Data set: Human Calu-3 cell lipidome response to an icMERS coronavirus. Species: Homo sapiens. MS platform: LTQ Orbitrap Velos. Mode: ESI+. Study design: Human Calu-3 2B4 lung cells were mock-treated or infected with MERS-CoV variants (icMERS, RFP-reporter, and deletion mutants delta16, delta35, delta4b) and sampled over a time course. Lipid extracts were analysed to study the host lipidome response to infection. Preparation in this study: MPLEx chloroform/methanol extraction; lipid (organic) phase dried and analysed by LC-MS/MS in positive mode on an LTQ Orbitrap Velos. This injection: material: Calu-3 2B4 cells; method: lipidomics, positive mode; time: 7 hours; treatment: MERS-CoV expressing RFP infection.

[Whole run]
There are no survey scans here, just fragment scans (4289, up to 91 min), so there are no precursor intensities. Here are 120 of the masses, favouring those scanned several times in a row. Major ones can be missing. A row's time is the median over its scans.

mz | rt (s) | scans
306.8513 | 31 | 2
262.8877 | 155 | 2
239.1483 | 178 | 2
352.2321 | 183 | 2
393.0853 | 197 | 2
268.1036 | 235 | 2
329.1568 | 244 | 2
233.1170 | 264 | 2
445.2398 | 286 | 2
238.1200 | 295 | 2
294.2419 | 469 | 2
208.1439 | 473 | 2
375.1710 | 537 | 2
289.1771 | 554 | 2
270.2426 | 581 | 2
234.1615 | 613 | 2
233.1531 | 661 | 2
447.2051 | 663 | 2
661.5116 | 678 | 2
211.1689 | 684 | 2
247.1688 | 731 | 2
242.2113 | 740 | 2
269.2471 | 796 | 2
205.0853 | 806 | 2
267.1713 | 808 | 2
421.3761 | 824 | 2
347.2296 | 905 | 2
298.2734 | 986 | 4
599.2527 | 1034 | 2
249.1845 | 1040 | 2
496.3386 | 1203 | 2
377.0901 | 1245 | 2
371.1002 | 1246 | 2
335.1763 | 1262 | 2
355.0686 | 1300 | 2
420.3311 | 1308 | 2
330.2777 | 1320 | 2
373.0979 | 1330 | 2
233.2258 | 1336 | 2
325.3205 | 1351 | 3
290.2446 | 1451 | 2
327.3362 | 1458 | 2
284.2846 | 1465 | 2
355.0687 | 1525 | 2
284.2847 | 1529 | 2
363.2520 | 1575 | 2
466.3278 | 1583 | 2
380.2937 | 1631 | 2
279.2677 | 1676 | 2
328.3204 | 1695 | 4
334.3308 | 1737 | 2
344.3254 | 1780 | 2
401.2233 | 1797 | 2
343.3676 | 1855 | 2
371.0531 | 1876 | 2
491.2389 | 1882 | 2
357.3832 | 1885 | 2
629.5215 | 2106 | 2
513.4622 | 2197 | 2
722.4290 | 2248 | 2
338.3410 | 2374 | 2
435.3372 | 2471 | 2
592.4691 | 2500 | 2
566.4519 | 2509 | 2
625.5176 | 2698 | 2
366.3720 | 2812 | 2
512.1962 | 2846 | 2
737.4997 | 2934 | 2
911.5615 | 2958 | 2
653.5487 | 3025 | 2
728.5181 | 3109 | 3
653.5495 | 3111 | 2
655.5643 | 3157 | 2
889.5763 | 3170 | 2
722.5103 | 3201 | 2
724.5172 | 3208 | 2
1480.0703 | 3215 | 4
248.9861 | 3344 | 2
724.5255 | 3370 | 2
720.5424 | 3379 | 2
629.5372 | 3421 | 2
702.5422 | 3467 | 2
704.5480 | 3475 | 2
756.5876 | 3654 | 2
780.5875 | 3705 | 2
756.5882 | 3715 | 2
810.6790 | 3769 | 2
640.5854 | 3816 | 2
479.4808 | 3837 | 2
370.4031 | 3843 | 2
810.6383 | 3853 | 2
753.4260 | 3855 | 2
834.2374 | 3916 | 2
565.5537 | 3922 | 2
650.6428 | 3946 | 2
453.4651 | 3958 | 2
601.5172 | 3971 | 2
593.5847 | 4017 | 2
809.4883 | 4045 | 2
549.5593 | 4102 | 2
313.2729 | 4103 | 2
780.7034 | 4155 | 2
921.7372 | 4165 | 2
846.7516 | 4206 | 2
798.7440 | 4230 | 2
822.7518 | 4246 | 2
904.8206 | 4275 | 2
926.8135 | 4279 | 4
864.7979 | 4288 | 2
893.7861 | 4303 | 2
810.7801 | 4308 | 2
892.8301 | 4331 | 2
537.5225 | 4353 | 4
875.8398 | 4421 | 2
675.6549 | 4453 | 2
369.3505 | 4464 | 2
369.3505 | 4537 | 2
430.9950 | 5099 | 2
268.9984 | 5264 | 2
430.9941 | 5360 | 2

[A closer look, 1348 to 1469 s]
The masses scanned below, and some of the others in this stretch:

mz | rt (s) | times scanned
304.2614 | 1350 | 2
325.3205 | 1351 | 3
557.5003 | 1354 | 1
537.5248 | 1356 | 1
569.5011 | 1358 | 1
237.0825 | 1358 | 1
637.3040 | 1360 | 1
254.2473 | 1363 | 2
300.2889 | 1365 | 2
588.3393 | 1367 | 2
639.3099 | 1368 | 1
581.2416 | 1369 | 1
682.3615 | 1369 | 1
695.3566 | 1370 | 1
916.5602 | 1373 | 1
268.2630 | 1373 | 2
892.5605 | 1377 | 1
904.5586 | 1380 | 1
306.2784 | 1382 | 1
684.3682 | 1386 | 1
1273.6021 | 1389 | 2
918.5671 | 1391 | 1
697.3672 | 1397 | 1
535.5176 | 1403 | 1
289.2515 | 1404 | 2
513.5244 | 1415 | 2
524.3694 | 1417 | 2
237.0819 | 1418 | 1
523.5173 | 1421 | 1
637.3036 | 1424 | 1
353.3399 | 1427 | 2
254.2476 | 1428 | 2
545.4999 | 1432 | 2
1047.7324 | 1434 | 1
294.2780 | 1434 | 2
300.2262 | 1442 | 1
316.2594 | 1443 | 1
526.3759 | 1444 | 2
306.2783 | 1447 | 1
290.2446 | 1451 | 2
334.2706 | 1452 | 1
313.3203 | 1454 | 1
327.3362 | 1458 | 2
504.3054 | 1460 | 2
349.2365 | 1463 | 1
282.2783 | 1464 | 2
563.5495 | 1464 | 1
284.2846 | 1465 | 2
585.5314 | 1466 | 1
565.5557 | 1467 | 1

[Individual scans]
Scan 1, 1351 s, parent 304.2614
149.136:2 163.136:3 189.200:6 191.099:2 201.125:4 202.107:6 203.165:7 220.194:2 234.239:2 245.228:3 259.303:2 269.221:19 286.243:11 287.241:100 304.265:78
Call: Best ion formula, uncertain: C20H34NO+. This scan alone may not settle the call. Some main peaks are unassigned, so the spectrum may be mixed.

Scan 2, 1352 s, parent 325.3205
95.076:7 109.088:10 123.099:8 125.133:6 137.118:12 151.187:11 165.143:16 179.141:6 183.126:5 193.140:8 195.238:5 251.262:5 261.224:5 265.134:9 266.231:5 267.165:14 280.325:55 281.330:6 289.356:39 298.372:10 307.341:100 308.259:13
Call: Best ion formula, uncertain: C20H41N2O+. This scan alone may not settle the call. Some main peaks are unassigned, so the spectrum may be mixed.

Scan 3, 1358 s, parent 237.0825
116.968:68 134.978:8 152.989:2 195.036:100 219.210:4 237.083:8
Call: Reads as inorganic or metal-containing ion. Confidence 0.93.

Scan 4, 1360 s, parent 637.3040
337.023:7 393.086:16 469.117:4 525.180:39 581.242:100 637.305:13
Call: Best ion formula, uncertain: C33H51O8P2+. This ion alone may not settle the call. Confidence 0.69.
Assigned peaks: 337.023 C11H15O8P2+; 393.086 C15H23O8P2+; 469.117 C21H27O8P2+; 525.180 C25H35O8P2+; 581.242 C29H43O8P2+; 637.305 C33H51O8P2+ precursor

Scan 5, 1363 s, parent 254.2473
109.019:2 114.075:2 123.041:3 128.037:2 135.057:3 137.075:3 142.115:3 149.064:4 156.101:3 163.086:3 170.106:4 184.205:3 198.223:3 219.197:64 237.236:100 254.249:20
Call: Ion formula C16H32NO+; adduct and structure open. This scan alone may not settle the call. Some main peaks are unassigned, so the spectrum may be mixed.

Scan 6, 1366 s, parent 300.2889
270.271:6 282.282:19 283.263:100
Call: Ion formula C18H38NO2+; adduct and structure open. Confidence 1.00.
Assigned peaks: 283.263 C18H35O2+

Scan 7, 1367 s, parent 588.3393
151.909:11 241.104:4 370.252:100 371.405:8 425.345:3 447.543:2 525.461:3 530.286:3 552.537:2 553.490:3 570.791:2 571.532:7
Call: Likely CC(C)(C)c1cc(Cn2c(=O)[nH]c(=O)n(Cc3cc(C(C)(C)C)c(O)c(C(C)(C)C)c3)c2=O)cc(C(C)(C)C)c1O (C33H47N3O5, [M+Na]+). Confidence 0.71. Class: Benzene and substituted derivatives. This scan alone may not settle the call.
Candidates for C33H47N3O5 [M+Na]+, with the chance of each: CC(C)(C)c1cc(Cn2c(=O)[nH]c(=O)n(Cc3cc(C(C)(C)C)c(O)c(C(C)(C)C)c3)c2=O)cc(C(C)(C)C)c1O, p=0.71; something else, p=0.29
Assigned peaks: 241.104 C10H18NaO5+

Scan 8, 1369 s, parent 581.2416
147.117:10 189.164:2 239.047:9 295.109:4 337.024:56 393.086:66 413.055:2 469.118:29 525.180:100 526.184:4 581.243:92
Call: Losses from the precursor: C4H8 to 525.180. Small ions: 147.117 C11H15+.

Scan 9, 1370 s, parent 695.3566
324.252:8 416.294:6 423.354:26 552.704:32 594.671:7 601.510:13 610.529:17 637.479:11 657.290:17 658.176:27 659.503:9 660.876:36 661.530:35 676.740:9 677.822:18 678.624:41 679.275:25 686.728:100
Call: Best ion formula, uncertain: C35H57N2O8P2+. This ion alone may not settle the call. Some main peaks are unassigned, so the spectrum may be mixed.

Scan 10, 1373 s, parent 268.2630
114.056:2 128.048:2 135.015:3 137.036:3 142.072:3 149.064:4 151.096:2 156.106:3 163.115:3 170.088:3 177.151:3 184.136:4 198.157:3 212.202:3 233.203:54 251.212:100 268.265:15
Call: Ion formula C17H34NO+; adduct and structure open. This scan alone may not settle the call. Some main peaks are unassigned, so the spectrum may be mixed.

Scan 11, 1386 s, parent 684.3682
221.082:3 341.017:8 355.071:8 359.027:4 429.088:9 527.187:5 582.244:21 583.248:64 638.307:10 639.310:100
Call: Reads as siloxane background ion. Confidence 0.95.

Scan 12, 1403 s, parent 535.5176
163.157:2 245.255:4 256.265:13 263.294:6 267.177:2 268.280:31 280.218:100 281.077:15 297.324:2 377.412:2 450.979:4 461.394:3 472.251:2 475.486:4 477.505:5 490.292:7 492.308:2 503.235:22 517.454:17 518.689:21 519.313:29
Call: Best ion formula, uncertain: C34H67N2O2+. This ion alone may not settle the call.

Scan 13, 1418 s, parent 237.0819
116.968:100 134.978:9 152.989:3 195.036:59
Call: Reads as inorganic or metal-containing ion. Confidence 0.93.

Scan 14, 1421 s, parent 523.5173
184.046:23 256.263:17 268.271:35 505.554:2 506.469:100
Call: Ion formula C33H67N2O2+; adduct and structure open. This scan alone may not settle the call. Some main peaks are unassigned, so the spectrum may be mixed.

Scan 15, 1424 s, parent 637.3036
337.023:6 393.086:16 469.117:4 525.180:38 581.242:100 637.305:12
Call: Candidate ion formulas, none certain: C27H50NaO15+, score 0.47. Losses from the precursor: C4H8 to 581.242.

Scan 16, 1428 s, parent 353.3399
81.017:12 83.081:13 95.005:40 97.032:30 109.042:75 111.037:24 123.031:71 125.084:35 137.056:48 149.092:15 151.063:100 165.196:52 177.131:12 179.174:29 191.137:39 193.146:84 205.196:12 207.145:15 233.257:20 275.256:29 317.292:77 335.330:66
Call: Ion formula C23H45O2+; adduct and structure open. This scan alone may not settle the call. Some main peaks are unassigned, so the spectrum may be mixed.

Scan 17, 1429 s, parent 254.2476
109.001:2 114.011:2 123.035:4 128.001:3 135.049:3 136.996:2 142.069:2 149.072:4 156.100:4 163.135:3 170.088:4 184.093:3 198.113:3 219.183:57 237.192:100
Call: Ion formula C16H32NO+; adduct and structure open. This scan alone may not settle the call. Some main peaks are unassigned, so the spectrum may be mixed.

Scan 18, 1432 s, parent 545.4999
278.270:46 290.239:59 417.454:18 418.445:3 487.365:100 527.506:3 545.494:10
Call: Ion formula C33H66N2NaO2+; adduct and structure open. This ion alone may not settle the call. Some main peaks are unassigned, so the spectrum may be mixed.

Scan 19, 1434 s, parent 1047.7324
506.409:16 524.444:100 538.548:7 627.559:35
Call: Ion formula C52H109N2O14P2+; adduct and structure open. This scan alone may not settle the call. Some main peaks are unassigned, so the spectrum may be mixed.

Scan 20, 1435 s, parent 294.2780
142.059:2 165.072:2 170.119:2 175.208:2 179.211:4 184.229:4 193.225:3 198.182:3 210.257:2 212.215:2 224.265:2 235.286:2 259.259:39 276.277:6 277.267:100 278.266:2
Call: Ion formula C19H36NO+; adduct and structure open. This scan alone may not settle the call. Some main peaks are unassigned, so the spectrum may be mixed.

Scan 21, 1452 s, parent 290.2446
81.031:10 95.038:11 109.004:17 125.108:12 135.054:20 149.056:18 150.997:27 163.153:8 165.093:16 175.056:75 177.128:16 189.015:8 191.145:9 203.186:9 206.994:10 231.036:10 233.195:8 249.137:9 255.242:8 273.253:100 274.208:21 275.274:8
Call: Best ion formula, uncertain: C17H33NNaO+. This ion alone may not settle the call. Some main peaks are unassigned, so the spectrum may be mixed.

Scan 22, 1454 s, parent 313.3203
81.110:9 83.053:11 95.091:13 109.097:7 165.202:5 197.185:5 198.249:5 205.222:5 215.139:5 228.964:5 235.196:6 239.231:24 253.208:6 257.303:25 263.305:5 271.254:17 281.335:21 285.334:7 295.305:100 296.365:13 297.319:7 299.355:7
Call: Best ion formula, uncertain: C19H41N2O+. Some main peaks are unassigned, so the spectrum may be mixed.

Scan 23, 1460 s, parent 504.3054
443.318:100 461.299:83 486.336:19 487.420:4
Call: Ion formula C23H48NNaO7P+; adduct and structure open. This scan alone may not settle the call.

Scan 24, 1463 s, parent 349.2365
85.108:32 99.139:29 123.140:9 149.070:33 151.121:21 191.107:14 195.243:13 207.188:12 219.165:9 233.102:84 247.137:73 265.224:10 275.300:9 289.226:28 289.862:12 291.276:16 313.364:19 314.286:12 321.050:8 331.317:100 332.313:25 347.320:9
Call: Ion formula C21H33O4+; adduct and structure open. This scan alone may not settle the call. Some main peaks are unassigned, so the spectrum may be mixed.

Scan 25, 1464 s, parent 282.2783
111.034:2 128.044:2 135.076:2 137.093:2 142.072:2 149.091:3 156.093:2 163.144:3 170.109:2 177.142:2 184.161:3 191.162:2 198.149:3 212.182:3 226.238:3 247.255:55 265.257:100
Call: Ion formula C18H36NO+; adduct and structure open. This scan alone may not settle the call. Some main peaks are unassigned, so the spectrum may be mixed.

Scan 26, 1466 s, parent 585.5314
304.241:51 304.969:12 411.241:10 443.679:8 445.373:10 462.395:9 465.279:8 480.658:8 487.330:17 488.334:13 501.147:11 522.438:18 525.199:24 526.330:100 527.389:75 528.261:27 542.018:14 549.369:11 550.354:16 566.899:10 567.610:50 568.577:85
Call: Ion formula C36H70N2NaO2+; adduct and structure open. This ion alone may not settle the call. Some main peaks are unassigned, so the spectrum may be mixed.

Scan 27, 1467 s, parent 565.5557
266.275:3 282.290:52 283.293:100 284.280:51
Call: Best ion formula, uncertain: C36H71N2O2+. The selected precursor is its M+2 isotope peak.

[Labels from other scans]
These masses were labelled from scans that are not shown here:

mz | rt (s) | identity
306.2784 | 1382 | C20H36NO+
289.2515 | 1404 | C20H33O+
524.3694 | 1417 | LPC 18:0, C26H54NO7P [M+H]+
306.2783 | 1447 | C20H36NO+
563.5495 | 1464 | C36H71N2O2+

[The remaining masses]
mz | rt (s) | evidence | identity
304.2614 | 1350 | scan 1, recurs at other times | tentatively C20H34NO+ (the spectrum may be mixed) (perhaps background, or a peak's tail)
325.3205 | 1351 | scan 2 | tentatively C20H41N2O+ (the spectrum may be mixed)
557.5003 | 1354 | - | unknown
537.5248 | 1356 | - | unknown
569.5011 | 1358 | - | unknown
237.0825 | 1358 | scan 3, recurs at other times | probably an inorganic or metal-containing ion (perhaps background, or a peak's tail)
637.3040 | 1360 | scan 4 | tentatively C33H51O8P2+
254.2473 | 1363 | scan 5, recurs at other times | probably C16H32NO+ (the spectrum may be mixed) (perhaps background, or a peak's tail)
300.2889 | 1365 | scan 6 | C18H38NO2+
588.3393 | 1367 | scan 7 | likely CC(C)(C)c1cc(Cn2c(=O)[nH]c(=O)n(Cc3cc(C(C)(C)C)c(O)c(C(C)(C)C)c3)c2=O)cc(C(C)(C)C)c1O, C33H47N3O5 [M+Na]+, usually a lab contaminant
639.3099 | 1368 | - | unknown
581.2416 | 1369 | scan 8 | unknown
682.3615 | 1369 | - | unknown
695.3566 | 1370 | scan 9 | tentatively C35H57N2O8P2+ (the spectrum may be mixed)
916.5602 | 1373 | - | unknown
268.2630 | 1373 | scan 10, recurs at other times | probably C17H34NO+ (the spectrum may be mixed) (perhaps background, or a peak's tail)
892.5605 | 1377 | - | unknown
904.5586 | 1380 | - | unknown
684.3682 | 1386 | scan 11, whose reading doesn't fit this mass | unknown
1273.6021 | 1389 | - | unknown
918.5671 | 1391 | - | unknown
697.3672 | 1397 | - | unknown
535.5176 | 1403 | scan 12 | tentatively C34H67N2O2+
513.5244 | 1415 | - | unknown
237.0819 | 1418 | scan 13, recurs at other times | probably an inorganic or metal-containing ion (perhaps background, or a peak's tail)
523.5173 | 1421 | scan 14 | probably C33H67N2O2+ (the spectrum may be mixed)
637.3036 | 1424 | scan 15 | unknown
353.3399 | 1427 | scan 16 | probably C23H45O2+ (the spectrum may be mixed)
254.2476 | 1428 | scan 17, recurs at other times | probably C16H32NO+ (the spectrum may be mixed) (perhaps background, or a peak's tail)
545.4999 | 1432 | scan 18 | probably C33H66N2NaO2+ (the spectrum may be mixed)
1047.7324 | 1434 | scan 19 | probably C52H109N2O14P2+ (the spectrum may be mixed)
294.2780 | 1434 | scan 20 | probably C19H36NO+ (the spectrum may be mixed)
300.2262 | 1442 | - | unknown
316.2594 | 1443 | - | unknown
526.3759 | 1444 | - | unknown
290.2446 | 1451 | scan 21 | tentatively C17H33NNaO+ (the spectrum may be mixed)
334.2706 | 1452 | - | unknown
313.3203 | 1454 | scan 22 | tentatively C19H41N2O+ (the spectrum may be mixed)
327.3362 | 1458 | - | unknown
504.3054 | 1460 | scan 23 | probably C23H48NNaO7P+
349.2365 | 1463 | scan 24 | probably C21H33O4+ (the spectrum may be mixed)
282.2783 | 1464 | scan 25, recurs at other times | probably C18H36NO+ (the spectrum may be mixed) (perhaps background, or a peak's tail)
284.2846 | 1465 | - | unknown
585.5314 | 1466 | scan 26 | probably C36H70N2NaO2+ (the spectrum may be mixed)
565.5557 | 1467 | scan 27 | perhaps an isotope peak of C36H71N2O2+